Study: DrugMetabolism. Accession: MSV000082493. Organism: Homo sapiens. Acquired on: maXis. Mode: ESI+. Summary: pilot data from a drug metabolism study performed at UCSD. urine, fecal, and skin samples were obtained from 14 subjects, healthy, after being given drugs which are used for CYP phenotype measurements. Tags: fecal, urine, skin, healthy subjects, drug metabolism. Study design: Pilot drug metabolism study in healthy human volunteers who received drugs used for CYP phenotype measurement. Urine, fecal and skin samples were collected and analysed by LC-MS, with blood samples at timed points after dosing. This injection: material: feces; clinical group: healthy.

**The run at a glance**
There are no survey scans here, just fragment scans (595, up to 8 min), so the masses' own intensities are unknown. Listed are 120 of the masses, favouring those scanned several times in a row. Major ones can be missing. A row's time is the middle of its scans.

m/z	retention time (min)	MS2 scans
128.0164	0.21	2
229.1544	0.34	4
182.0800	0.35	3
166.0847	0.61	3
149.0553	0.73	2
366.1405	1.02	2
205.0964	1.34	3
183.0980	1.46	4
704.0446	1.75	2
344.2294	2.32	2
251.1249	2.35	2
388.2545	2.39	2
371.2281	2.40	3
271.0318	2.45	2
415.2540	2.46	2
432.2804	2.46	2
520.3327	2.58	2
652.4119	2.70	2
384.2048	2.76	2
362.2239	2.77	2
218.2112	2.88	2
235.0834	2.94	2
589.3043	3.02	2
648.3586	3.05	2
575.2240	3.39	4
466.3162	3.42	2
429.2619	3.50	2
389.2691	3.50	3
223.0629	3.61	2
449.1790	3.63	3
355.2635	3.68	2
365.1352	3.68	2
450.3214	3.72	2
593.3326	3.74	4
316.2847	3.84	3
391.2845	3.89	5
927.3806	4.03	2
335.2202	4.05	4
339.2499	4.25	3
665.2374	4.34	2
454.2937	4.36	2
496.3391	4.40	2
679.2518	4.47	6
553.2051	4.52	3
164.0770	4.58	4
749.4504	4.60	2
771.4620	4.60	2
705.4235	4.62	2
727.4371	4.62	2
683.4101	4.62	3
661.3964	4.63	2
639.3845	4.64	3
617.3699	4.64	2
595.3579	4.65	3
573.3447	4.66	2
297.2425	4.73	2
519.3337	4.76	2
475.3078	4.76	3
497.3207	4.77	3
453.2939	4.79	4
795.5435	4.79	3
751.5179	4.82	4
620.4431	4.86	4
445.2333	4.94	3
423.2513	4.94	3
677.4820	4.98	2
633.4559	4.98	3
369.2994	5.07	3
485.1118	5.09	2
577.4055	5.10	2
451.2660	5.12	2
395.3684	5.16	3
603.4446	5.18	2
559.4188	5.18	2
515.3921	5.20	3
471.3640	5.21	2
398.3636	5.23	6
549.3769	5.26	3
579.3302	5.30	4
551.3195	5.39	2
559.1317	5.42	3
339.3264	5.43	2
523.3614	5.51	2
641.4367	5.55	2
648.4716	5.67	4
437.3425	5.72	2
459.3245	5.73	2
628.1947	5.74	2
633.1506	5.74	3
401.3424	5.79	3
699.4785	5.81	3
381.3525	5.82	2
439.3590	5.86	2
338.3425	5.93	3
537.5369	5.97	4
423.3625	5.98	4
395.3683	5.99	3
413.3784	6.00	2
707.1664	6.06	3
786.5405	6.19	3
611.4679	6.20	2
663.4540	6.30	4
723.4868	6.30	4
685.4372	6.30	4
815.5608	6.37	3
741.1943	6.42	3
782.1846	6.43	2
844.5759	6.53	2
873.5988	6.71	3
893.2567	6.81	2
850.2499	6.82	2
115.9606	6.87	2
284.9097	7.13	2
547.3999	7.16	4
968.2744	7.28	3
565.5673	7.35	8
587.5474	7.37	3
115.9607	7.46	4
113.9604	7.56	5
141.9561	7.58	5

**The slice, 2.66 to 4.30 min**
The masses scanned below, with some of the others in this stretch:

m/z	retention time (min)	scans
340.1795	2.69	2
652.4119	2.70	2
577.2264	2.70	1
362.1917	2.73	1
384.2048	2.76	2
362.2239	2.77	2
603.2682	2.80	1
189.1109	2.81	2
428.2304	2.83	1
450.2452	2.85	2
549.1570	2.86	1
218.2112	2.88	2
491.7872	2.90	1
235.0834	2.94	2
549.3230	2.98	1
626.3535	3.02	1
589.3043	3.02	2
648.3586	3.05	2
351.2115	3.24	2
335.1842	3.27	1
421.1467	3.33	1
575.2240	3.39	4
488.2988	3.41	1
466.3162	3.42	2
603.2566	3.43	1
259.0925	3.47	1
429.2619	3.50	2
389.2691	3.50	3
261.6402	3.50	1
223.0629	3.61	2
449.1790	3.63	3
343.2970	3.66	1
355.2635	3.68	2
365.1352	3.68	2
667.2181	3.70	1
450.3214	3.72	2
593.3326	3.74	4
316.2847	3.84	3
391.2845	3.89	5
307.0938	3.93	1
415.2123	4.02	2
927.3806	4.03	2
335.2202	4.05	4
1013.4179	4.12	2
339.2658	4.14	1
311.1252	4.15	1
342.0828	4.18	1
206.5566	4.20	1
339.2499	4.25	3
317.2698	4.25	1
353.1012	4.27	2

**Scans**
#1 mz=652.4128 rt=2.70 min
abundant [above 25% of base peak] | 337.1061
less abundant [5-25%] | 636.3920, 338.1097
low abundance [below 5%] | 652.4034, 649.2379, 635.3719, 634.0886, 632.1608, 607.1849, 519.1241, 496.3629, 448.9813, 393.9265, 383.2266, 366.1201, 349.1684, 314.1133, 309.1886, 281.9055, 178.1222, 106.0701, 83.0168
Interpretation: Ion formula probably C28H62NO15+. A better scan would help confirm this.

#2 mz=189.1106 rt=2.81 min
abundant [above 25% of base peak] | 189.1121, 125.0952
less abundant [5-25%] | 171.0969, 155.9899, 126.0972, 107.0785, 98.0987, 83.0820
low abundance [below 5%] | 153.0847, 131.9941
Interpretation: C9H17O4+; most likely C9H16O4 as [M+H]+. No structure assigned.

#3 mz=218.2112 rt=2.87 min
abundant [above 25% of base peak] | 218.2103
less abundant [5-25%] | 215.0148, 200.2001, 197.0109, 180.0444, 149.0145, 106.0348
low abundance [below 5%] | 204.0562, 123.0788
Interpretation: Ion formula probably C12H28NO2+.

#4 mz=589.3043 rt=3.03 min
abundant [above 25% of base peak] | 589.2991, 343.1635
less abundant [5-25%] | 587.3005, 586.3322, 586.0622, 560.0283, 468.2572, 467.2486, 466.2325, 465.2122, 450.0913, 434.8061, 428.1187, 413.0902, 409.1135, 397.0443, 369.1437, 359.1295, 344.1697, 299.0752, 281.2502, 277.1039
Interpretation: Ion formula probably C33H41N4O6+.
Peaks:
- 277.1039 C15H17O5+
- 299.0752 C14H11N4O4+
- 343.1635 C19H23N2O4+
- 409.1135 C20H17N4O6+
- 467.2486 C27H35N2O5+
- 589.2991 precursor
Structure candidates for C33H40N4O6 [M+H]+, most likely first:
- 0.39 C=CC1=C(C)C(CC2=NC(=Cc3[nH]c(CC4NC(=O)C(C)=C4CC)c(C)c3CCC(=O)O)C(CCC(=O)O)=C2C)NC1=O
- 0.61 other

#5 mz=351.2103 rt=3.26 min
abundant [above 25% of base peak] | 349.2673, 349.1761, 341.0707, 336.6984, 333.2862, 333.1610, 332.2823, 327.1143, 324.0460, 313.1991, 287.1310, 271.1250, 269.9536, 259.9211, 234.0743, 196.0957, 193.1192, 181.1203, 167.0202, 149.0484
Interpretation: Ion formula probably C18H32NaO5+. A better scan would help confirm this.

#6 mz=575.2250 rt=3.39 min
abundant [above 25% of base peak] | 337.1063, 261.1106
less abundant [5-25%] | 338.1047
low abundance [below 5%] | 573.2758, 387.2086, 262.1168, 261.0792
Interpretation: Ion formula probably C31H36NaO9+.

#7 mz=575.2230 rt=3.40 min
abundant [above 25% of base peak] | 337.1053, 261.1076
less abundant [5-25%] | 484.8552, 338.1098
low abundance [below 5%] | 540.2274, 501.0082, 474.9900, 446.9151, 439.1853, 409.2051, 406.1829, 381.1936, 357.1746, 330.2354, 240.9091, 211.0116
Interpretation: Ion formula probably C31H36NaO9+.
Peaks:
- 261.1076 C13H18NaO4+

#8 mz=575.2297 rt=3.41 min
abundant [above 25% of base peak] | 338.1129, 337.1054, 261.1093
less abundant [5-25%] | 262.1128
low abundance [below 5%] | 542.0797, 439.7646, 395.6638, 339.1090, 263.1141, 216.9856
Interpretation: Ion formula probably C31H36NaO9+.
Peaks:
- 339.1090 C16H19O8+

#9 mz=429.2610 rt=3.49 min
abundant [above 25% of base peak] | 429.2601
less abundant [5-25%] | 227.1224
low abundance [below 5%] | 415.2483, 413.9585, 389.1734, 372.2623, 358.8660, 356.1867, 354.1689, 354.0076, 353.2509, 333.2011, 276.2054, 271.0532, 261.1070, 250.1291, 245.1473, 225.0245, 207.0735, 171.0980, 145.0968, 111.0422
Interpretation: Ion formula C24H38NaO5+; adduct and structure open. Another ion of the same compound would help confirm this.

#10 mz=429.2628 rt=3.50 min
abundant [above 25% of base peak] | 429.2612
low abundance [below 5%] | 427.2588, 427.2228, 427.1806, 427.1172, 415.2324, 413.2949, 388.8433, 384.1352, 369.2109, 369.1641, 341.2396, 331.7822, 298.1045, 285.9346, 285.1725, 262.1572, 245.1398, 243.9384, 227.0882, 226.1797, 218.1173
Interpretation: Ion formula C24H38NaO5+; adduct and structure open. Another ion of the same compound would help confirm this.

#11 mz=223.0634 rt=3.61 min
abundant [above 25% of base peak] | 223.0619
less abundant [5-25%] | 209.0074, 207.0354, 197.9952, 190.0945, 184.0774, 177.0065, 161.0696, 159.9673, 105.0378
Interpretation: Reads as siloxane background ion. A better scan would help confirm this.

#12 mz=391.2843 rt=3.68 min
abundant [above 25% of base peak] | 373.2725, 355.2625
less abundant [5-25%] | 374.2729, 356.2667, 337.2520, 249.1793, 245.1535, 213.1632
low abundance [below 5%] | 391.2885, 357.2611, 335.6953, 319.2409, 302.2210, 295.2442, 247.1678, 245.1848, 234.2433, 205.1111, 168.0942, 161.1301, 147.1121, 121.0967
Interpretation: Likely cholic acid, CC(CCC(=O)O)C1CCC2C3C(O)CC4CC(O)CCC4(C)C3CC(O)C12C or a close isomer (C24H40O5, [M+H-H2O]+). Likely class: Steroids and steroid derivatives.
Peaks:
- 213.1632 C16H21+
- 245.1535 C16H21O2+
- 319.2409 C24H31+
- 337.2520 C24H33O+ (loss of 3 H2O)
- 355.2625 C24H35O2+ (loss of 2 H2O)
- 373.2725 C24H37O3+ (loss of H2O)
Structure candidates, most likely first:
- 0.35 cholic acid, CC(CCC(=O)O)C1CCC2C3C(O)CC4CC(O)CCC4(C)C3CC(O)C12C as [M+H-H2O]+
- 0.04 CC(CCC(=O)O)C1CCC2C3CCC4CC(O)CCC4(C)C34OC4CC12C as [M+H]+
- 0.04 3beta-Hydroxy-11-oxo-5beta-cholan-24-oic Acid, CC(CCC(=O)O)C1CCC2C3CCC4CC(O)CCC4(C)C3C(=O)CC12C as [M+H]+
- 0.04 CC(CCC(=O)O)C1CCC2C3C(O)CC4CC(O)CCC4(C)C3C(O)CC12C as [M+H-H2O]+
- 0.04 3alpha,12alpha,15alpha-Trihydroxy-5beta-cholan-24-oic Acid, CC(CCC(=O)O)C1CC(O)C2C3CCC4CC(O)CCC4(C)C3CC(O)C12C as [M+H-H2O]+
- 0.49 other

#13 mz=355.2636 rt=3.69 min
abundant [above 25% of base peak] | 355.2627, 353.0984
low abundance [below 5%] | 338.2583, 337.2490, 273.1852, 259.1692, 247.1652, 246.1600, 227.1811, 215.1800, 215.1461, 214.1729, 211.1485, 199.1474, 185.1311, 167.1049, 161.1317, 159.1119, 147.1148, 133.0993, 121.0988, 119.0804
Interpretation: Ion formula C24H35O2+; adduct and structure open. Possibly formed in the source.

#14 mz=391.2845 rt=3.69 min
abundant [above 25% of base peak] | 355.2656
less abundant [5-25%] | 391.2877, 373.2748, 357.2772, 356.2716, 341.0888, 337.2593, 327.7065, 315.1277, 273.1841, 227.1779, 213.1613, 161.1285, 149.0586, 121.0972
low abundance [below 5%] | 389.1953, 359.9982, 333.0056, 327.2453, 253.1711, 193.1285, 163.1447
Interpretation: C24H39O4+; most likely C24H38O4 as [M+H]+. No structure assigned.

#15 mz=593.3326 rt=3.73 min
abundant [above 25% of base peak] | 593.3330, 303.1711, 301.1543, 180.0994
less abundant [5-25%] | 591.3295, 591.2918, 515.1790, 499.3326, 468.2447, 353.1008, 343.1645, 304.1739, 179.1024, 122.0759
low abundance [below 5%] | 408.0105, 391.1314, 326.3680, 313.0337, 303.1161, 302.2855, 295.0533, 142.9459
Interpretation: C33H45N4O6+; most likely C33H44N4O6 as [M+H]+. No structure assigned. Likely class: Tetrapyrroles and derivatives.
Peaks:
- 179.1024 C6H15N2O4+
- 302.2855 C21H36N+
- 303.1161 C24H15+
- 353.1008 C20H17O6+
- 468.2447 C26H34N3O5+
Structure candidates for C33H44N4O6 [M+H]+, most likely first:
- 0.46 Urobilinogen, CCC1=C(C)C(Cc2[nH]c(Cc3[nH]c(CC4NC(=O)C(C)=C4CC)c(C)c3CCC(=O)O)c(CCC(=O)O)c2C)NC1=O
- 0.04 CCC1=C(C)C(Cc2[nH]c(Cc3[nH]c(CC4NC(=O)C(CC)=C4C)c(C)c3CCC(=O)O)c(CCC(=O)O)c2C)NC1=O
- 0.04 CCC1=C(C)C(Cc2[nH]c(Cc3[nH]c(C=C4NC(=O)C(C)C4CC)c(C)c3CCC(=O)O)c(CCC(=O)O)c2C)NC1=O
- 0.46 other

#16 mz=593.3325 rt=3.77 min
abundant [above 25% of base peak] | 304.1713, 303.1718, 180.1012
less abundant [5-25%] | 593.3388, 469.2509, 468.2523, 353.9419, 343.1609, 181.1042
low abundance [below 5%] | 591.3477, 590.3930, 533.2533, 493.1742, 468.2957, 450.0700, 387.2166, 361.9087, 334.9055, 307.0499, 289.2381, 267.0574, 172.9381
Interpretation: C33H45N4O6+; most likely C33H44N4O6 as [M+H]+. No structure assigned. Likely class: Tetrapyrroles and derivatives.
Peaks:
- 180.1012 C10H14NO2+
- 468.2523 C31H34NO3+
- 469.2509 C30H33N2O3+
Structure candidates for C33H44N4O6 [M+H]+, most likely first:
- 0.46 Urobilinogen, CCC1=C(C)C(Cc2[nH]c(Cc3[nH]c(CC4NC(=O)C(C)=C4CC)c(C)c3CCC(=O)O)c(CCC(=O)O)c2C)NC1=O
- 0.54 other

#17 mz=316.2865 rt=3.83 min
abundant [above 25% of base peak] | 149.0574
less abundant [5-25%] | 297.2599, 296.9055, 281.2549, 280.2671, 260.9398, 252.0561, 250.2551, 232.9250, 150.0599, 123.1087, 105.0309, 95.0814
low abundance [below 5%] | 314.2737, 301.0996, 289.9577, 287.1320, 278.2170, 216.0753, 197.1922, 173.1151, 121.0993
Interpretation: Ion formula probably C18H38NO3+. A better scan would help confirm this. Some main peaks are unassigned, so the spectrum may be mixed.

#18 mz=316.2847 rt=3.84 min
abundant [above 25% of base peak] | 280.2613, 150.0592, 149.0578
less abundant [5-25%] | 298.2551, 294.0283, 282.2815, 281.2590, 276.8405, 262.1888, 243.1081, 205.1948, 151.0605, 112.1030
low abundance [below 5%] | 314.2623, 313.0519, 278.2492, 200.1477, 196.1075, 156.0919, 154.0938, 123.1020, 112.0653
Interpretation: Ion formula probably C18H38NO3+. Some main peaks are unassigned, so the spectrum may be mixed.

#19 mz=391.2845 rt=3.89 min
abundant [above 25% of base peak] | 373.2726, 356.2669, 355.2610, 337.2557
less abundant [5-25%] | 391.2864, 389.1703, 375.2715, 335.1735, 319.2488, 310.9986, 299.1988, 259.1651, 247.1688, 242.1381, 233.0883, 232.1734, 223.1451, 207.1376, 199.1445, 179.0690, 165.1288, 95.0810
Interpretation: C24H39O4+; most likely C24H38O4 as [M+H]+. No structure assigned. Likely class: Steroids and steroid derivatives.
Peaks:
- 179.0690 C10H11O3+
- 207.1376 C13H19O2+
- 247.1688 C16H23O2+
- 355.2610 C24H35O2+ (loss of 2 H2O)
- 373.2726 C24H37O3+ (loss of H2O)
- 391.2864 precursor

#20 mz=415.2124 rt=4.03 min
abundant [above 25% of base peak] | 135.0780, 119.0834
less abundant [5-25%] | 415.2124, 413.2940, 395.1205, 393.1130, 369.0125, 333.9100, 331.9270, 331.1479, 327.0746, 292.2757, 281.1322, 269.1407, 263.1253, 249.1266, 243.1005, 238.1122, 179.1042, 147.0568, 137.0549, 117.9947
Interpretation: C24H31O6+; most likely C24H30O6 as [M+H]+. No structure assigned. A better scan would help confirm this.
Peaks:
- 119.0834 C9H11+
- 179.1042 C11H15O2+
- 243.1005 C15H15O3+
- 249.1266 C18H17O+
- 263.1253 C15H19O4+
- 281.1322 C22H17+
- 415.2124 precursor

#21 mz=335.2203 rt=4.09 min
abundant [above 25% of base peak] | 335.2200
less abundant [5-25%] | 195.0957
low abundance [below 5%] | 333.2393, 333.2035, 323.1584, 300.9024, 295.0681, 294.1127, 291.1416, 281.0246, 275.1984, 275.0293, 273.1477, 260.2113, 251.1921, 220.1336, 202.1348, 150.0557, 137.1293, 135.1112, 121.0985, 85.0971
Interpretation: Ion formula probably C18H32NaO4+. A better scan would help confirm this.

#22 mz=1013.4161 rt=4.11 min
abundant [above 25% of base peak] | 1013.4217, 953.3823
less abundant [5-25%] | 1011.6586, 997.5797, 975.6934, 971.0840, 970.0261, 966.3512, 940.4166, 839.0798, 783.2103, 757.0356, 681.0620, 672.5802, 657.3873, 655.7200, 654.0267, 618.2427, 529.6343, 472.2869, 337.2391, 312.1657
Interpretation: Ion formula probably C46H70NaO23+. A better scan would help confirm this.

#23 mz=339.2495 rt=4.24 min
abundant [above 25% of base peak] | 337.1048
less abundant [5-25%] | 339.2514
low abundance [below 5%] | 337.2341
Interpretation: Ion formula probably C18H36NaO4+. A better scan would help confirm this. Some main peaks are unassigned, so the spectrum may be mixed.

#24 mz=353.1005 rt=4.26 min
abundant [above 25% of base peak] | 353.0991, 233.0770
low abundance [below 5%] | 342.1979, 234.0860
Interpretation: C18H18NaO6+; most likely C18H18O6 as [M+Na]+. No structure assigned. A better scan would help confirm this.
Peaks:
- 233.0770 C11H14NaO4+
- 353.0991 precursor
Structure candidates for C18H18O6 [M+Na]+, most likely first:
- 0.14 4-(2-hydroxybenzoyl)oxybutyl 2-hydroxybenzoate, O=C(OCCCCOC(=O)c1ccccc1O)c1ccccc1O (in silico)
- 0.05 3-(2-hydroxybenzoyl)oxybutyl 2-hydroxybenzoate, CC(CCOC(=O)c1ccccc1O)OC(=O)c1ccccc1O
- 0.81 other

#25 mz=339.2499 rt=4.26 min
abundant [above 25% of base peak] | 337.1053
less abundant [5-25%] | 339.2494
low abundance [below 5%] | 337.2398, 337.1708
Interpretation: Ion formula probably C18H36NaO4+. A better scan would help confirm this. Some main peaks are unassigned, so the spectrum may be mixed.

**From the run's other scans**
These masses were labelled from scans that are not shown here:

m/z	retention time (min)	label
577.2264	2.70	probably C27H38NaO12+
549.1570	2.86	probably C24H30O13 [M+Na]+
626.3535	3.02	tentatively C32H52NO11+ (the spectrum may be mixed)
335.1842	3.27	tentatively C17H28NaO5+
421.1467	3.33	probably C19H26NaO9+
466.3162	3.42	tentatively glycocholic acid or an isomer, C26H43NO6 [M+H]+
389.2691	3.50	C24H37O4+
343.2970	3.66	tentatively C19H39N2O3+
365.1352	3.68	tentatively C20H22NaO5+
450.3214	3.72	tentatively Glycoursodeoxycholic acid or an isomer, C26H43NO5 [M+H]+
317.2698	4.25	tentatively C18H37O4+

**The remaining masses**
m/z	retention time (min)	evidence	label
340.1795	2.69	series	likely an ethoxylated polymer, in a series with steps of C2H4O
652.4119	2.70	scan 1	tentatively C28H62NO15+
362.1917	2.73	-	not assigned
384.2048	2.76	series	likely an ethoxylated polymer, in a series with steps of C2H4O
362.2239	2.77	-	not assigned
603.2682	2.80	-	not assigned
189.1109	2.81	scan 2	probably C9H16O4 [M+H]+
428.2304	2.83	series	likely an ethoxylated polymer, in a series with steps of C2H4O
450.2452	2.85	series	likely an ethoxylated polymer, in a series with steps of C2H4O
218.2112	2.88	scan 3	tentatively C12H28NO2+
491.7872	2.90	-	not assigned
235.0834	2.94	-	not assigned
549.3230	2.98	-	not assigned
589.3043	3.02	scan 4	tentatively C33H41N4O6+
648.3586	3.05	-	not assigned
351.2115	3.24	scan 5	tentatively C18H32NaO5+
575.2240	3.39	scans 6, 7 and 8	tentatively C31H36NaO9+
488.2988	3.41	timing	probably [M+Na]+ of the molecule that gives 466.3162 (tentatively glycocholic acid or an isomer)
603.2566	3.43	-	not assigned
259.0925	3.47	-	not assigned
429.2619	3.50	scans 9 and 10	probably C24H38NaO5+
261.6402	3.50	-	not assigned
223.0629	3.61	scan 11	probably a siloxane background ion
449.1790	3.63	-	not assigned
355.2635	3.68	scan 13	probably C24H35O2+
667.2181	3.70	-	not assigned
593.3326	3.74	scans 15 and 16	probably C33H44N4O6 [M+H]+
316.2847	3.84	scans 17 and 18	tentatively C18H38NO3+ (the spectrum may be mixed)
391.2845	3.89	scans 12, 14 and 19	likely cholic acid or an isomer, C24H40O5 [M+H-H2O]+
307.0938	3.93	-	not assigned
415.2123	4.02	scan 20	probably C24H30O6 [M+H]+
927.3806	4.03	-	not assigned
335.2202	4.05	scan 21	tentatively C18H32NaO4+
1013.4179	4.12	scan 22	tentatively C46H70NaO23+
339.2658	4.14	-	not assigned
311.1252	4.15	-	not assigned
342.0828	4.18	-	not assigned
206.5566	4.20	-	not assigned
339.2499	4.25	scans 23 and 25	tentatively C18H36NaO4+ (the spectrum may be mixed)
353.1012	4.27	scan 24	probably C18H18O6 [M+Na]+

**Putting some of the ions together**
- At 3.42 min, 2 masses probably come from one molecule, tentatively glycocholic acid or an isomer (C26H43NO6): 466.3162 [M+H]+ and 488.2988 [M+Na]+.